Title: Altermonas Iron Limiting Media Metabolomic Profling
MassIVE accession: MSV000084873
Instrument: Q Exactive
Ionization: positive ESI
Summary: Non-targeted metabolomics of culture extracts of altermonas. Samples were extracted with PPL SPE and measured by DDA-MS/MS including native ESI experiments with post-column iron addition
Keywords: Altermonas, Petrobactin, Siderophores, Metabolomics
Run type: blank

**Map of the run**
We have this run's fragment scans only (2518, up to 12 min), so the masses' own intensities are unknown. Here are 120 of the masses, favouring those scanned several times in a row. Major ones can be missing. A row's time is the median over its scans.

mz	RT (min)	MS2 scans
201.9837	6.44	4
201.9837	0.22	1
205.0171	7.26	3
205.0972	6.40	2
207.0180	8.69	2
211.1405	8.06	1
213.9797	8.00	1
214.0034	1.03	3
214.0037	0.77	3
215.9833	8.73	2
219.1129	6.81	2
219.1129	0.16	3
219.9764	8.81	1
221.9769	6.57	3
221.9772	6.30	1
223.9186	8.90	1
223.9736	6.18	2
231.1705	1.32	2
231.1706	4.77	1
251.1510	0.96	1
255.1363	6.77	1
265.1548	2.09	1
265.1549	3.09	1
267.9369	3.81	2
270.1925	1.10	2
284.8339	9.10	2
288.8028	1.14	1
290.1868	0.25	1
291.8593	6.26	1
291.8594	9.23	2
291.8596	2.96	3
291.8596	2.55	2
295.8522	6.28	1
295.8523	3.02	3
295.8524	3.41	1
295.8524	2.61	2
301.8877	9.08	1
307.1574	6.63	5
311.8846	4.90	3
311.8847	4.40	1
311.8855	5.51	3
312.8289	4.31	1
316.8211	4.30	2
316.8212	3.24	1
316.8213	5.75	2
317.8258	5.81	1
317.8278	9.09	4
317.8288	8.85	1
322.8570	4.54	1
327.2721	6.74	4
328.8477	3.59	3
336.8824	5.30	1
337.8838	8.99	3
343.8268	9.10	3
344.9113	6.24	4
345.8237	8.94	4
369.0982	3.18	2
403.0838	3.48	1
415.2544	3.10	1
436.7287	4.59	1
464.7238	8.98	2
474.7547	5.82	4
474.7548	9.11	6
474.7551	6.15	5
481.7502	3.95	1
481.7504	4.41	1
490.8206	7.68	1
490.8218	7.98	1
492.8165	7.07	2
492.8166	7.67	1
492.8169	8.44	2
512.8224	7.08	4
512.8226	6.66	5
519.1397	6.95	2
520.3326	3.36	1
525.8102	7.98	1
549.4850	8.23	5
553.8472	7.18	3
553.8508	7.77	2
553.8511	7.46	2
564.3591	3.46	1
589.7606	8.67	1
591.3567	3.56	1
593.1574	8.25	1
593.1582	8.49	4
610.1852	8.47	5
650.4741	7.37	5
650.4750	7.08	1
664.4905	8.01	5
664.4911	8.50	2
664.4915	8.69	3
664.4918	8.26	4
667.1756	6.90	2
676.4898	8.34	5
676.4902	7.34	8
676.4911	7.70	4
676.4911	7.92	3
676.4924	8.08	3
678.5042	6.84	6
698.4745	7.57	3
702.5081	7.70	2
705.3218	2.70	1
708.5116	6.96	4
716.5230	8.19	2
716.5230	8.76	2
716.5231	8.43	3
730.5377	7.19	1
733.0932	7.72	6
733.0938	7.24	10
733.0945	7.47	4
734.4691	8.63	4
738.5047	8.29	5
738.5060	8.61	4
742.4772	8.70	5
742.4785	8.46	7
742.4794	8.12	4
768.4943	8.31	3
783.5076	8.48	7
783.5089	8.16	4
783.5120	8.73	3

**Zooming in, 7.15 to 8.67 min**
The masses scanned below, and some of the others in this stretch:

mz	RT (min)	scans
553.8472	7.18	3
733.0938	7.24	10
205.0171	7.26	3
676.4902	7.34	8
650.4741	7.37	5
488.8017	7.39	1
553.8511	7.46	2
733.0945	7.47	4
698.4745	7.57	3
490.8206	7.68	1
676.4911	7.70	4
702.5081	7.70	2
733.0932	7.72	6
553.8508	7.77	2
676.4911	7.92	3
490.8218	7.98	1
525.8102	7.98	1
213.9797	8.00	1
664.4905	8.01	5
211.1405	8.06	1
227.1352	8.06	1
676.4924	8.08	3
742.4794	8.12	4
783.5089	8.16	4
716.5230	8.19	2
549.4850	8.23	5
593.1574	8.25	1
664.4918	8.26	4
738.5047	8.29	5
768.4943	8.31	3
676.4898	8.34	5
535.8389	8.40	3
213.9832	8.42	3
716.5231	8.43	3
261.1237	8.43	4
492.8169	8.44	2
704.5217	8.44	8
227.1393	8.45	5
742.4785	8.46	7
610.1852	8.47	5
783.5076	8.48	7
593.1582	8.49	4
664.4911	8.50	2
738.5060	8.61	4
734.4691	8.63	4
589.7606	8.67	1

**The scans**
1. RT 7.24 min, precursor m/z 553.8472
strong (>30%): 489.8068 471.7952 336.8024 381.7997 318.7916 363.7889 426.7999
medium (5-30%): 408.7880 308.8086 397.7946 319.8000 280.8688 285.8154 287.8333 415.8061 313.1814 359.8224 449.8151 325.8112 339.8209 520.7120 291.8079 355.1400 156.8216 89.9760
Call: Likely inorganic or metal-containing ion. Confidence 0.80.

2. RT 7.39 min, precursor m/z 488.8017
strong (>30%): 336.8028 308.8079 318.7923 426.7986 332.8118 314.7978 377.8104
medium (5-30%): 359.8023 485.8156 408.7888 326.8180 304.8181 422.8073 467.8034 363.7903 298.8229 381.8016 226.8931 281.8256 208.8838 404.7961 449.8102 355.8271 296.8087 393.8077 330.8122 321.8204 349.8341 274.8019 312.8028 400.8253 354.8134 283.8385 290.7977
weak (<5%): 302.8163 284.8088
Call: Likely inorganic or metal-containing ion. Confidence 0.65.

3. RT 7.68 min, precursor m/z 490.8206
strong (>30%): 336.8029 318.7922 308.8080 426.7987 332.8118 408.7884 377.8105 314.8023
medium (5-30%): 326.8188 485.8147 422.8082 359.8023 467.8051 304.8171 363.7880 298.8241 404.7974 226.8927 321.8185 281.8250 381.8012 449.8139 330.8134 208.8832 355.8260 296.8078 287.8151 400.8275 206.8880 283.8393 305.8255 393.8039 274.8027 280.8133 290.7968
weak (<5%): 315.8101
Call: Likely inorganic or metal-containing ion. Confidence 0.80.

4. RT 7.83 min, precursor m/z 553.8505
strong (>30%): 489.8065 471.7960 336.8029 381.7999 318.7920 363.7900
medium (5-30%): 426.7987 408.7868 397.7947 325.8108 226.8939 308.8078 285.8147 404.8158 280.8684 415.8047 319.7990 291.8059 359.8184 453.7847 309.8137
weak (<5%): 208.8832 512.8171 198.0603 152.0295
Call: Likely inorganic or metal-containing ion. Confidence 0.80.

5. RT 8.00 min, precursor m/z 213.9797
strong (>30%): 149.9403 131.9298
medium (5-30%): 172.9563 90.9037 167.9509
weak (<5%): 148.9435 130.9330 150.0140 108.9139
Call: Likely inorganic or metal-containing ion. Confidence 0.80.

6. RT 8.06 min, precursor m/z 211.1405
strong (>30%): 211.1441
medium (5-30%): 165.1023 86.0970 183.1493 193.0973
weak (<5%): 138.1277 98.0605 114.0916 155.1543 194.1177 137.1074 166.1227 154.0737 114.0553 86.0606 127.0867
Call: Low-mass fragments fit 155.1543 C9H19N2+, 138.1277 C9H16N+, 86.0970 C5H12N+. Commonly read as 86.0970 (leucine or isoleucine immonium), though other structures fit. No formula scored well. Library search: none.

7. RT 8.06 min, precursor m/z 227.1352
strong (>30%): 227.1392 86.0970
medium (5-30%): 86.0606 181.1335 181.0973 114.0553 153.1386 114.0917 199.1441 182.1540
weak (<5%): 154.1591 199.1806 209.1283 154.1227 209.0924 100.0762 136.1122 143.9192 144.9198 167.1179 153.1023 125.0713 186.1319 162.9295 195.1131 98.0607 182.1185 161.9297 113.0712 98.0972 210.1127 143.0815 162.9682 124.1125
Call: Low-mass fragments fit 154.1591 C10H20N+, 114.0917 C6H12NO+, 86.0970 C5H12N+, 86.0606 C4H8NO+. Commonly read as 86.0970 (leucine or isoleucine immonium), though other structures fit. Tentative formulas, best first: C6H19N4O5+, score 0.20. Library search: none.

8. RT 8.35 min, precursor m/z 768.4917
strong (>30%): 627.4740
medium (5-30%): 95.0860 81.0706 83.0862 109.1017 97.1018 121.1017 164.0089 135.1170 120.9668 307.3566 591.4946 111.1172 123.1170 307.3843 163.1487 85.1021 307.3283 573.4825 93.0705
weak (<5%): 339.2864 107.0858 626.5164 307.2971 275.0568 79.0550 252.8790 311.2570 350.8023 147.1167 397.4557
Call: Mass differences fit C2H8NO4P to 627.4740. Low-mass fragments fit 163.1487 C12H19+, 135.1170 C10H15+, 123.1170 C9H15+, 121.1017 C9H13+, 111.1172 C8H15+, 109.1017 C8H13+, 97.1018 C7H13+, 95.0860 C7H11+, 93.0705 C7H9+, 85.1021 C6H13+, 83.0862 C6H11+, 81.0706 C6H9+. No formula scored well. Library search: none.

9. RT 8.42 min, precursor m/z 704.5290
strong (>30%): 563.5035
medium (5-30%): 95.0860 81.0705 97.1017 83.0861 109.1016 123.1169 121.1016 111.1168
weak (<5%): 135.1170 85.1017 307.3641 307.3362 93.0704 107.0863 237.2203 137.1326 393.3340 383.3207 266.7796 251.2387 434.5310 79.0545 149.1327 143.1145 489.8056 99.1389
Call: Tentative composition C34H70N7O8+. Another ion of the same compound would help confirm this. Confidence 0.68.
Peaks:
  135.1170: C10H15+
  123.1169: C9H15+
  121.1016: C9H13+
  111.1168: C8H15+
  109.1016: C8H13+
  97.1017: C7H13+
  95.0860: C7H11+
  85.1017: C6H13+
  83.0861: C6H11+
  81.0705: C6H9+

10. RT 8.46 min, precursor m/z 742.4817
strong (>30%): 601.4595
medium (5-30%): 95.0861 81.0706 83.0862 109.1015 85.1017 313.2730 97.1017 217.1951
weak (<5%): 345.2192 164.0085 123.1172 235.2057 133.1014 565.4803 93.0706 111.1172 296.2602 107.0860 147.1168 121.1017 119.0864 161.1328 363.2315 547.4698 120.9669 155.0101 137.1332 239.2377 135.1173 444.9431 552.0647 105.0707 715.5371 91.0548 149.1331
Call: Low-mass fragments fit 109.1015 C8H13+, 97.1017 C7H13+, 95.0861 C7H11+, 85.1017 C6H13+, 83.0862 C6H11+, 81.0706 C6H9+. No formula scored well. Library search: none.

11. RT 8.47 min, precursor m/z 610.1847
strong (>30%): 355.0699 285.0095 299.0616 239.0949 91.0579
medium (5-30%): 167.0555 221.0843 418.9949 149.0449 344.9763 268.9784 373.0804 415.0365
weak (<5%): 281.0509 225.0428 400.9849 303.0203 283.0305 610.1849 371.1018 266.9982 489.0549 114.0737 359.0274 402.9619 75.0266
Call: Likely siloxane background ion. Confidence 0.95.

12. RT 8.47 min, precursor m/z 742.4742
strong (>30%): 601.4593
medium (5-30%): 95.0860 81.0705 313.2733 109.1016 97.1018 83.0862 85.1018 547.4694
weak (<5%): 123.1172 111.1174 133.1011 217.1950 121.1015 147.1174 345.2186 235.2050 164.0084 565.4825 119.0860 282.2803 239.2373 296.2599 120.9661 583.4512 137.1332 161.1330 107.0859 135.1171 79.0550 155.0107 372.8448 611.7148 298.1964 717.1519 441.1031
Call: Mass differences fit C2H8NO4P to 601.4593. Low-mass fragments fit 109.1016 C8H13+, 97.1018 C7H13+, 95.0860 C7H11+, 85.1018 C6H13+, 83.0862 C6H11+, 81.0705 C6H9+. No formula scored well. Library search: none.

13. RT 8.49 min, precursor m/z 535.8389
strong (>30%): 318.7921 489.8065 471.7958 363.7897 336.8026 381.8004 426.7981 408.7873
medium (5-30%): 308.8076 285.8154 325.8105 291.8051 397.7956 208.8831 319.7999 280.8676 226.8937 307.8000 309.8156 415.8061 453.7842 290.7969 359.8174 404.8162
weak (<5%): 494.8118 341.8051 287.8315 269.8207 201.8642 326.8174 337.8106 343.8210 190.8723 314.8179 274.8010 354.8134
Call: Likely inorganic or metal-containing ion. Confidence 0.80.

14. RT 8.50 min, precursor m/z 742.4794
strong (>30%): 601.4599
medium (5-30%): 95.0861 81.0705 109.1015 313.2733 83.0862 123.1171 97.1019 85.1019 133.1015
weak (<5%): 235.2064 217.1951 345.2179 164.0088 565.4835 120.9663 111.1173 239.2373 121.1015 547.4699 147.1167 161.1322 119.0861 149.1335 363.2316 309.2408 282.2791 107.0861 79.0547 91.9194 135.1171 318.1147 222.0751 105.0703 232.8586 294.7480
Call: Likely the lipid PE 33:1 (C38H74NO8P, [M+K]+). Another ion of the same compound would help confirm this. Confidence 0.78.
Peaks:
  565.4835: C35H65O5+
  239.2373: C16H31O+
  235.2064: C16H27O+
  217.1951: C16H25+
  133.1015: C10H13+
  123.1171: C9H15+
  121.1015: C9H13+
  111.1173: C8H15+
  109.1015: C8H13+
  97.1019: C7H13+
  95.0861: C7H11+
  85.1019: C6H13+
  83.0862: C6H11+
  81.0705: C6H9+

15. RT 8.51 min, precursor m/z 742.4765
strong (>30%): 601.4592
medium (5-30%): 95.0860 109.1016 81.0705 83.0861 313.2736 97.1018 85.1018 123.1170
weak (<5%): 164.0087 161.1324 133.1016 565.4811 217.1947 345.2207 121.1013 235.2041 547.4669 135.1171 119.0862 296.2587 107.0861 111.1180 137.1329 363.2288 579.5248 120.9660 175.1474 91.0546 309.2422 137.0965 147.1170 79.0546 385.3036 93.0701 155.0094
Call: Mass differences fit C2H8NO4P to 601.4592. Low-mass fragments fit 123.1170 C9H15+, 109.1016 C8H13+, 97.1018 C7H13+, 95.0860 C7H11+, 85.1018 C6H13+, 83.0861 C6H11+, 81.0705 C6H9+. No formula scored well. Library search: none.

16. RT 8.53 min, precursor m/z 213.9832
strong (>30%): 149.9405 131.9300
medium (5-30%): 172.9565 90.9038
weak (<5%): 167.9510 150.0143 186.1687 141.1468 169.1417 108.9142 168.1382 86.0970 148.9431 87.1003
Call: Likely inorganic or metal-containing ion. Confidence 0.80.

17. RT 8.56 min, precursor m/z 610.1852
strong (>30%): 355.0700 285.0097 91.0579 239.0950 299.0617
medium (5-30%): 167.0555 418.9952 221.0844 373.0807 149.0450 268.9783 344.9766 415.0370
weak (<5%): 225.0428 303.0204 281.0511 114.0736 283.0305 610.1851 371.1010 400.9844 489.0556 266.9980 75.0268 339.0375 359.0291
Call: Likely siloxane background ion. Confidence 0.95.

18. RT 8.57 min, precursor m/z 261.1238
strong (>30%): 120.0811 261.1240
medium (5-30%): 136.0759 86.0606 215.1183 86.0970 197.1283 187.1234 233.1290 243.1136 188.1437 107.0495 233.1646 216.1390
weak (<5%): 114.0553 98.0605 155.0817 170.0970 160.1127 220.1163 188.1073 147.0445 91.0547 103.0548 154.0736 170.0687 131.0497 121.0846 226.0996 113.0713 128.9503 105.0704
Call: [M+H]+ of C14H16N2O3; probably cyclo(-L-Phe-D-6-Hyp), O=C1C(Cc2ccccc2)N=C(O)C2(O)CCCN12 or a near isomer. Confidence 0.71. Likely class: Carboxylic acids and derivatives.
Peaks:
  261.1240: C14H17N2O3+ precursor
  243.1136: C14H15N2O2+ loss of H2O
  233.1290: C13H17N2O2+ loss of CO
  215.1183: C13H15N2O+ loss of CH2O2
  187.1234: C12H15N2+ loss of C2H2O3
  136.0759: C8H10NO+
  120.0811: C8H10N+
  114.0553: C5H8NO2+
  107.0495: C7H7O+
  86.0970: C5H12N+
  86.0606: C4H8NO+

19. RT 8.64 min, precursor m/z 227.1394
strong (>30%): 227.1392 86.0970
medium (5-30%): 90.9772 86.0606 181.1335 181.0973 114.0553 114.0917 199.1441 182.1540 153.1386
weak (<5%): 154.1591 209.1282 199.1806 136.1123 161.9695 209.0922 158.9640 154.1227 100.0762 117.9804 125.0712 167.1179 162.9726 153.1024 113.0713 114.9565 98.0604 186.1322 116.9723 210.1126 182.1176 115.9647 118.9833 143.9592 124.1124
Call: C11H19N2O3+; most likely C11H18N2O3 as [M+H]+. No structure assigned. Confidence 0.83. Likely class: Carboxylic acids and derivatives.
Chance of each structure for C11H18N2O3 [M+H]+:
  15% cyclo(L-Leu-L-4-Hyp), CC(C)CC1NC(=O)C2CC(O)CN2C1=O
  11% CC(C)CC1NC(=O)C2C(O)CCN2C1=O
  6% CCC(C)C1NC(=O)C2CC(O)CN2C1=O
  4% CCC(C)C1NC(=O)C2C(O)CCN2C1=O
  3% CC(C)CC1N=C(O)C2CCC(O)N2C1=O
  61% something else
Peaks:
  227.1392: C11H19N2O3+ precursor
  199.1441: C10H19N2O2+ loss of CO
  181.1335: C10H17N2O+ loss of CH2O2
  181.0973: C9H13N2O2+ loss of C2H6O
  153.1386: C9H17N2+ loss of C2H2O3
  136.1123: C9H14N+ loss of C2H5NO3
  114.0917: C6H12NO+
  114.0553: C5H8NO2+
  86.0970: C5H12N+
  86.0606: C4H8NO+

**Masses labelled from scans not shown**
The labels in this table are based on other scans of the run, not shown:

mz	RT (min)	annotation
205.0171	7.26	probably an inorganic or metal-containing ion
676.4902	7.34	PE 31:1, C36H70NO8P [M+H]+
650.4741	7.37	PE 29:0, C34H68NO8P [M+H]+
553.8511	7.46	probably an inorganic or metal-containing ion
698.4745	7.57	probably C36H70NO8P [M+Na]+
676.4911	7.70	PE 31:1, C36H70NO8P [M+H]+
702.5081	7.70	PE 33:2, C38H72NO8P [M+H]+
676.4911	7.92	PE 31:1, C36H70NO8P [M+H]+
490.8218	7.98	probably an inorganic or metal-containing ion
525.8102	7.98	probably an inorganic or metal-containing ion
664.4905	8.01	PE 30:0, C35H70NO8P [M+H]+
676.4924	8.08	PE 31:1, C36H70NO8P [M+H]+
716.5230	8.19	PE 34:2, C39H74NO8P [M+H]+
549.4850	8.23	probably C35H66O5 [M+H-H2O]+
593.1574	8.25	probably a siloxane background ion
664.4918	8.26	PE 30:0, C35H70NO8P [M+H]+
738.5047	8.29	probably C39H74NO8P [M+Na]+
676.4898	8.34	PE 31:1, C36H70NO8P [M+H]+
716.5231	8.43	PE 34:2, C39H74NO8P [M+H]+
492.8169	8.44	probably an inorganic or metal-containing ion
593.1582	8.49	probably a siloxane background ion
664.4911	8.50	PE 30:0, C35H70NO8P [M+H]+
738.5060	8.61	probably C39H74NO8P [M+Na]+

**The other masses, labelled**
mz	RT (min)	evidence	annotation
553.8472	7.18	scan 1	probably an inorganic or metal-containing ion
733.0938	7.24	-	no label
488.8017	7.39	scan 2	probably an inorganic or metal-containing ion
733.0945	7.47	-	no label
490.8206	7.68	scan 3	probably an inorganic or metal-containing ion
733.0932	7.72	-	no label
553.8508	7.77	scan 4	probably an inorganic or metal-containing ion
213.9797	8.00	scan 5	probably an inorganic or metal-containing ion
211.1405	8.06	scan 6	no label
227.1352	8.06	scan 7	no label
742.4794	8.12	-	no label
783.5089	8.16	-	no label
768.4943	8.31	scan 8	no label
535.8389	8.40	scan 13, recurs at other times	probably an inorganic or metal-containing ion (perhaps background, or a peak's tail)
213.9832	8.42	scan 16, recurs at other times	probably an inorganic or metal-containing ion (perhaps background, or a peak's tail)
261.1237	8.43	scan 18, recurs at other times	likely cyclo(-L-Phe-D-6-Hyp) or an isomer, C14H16N2O3 [M+H]+ (perhaps background, or a peak's tail)
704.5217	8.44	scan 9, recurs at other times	tentatively C34H70N7O8+ (perhaps background, or a peak's tail)
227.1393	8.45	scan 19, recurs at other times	probably C11H18N2O3 [M+H]+ (perhaps background, or a peak's tail)
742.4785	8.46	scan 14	likely PE 33:1, C38H74NO8P [M+K]+
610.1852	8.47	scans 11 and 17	probably a siloxane background ion
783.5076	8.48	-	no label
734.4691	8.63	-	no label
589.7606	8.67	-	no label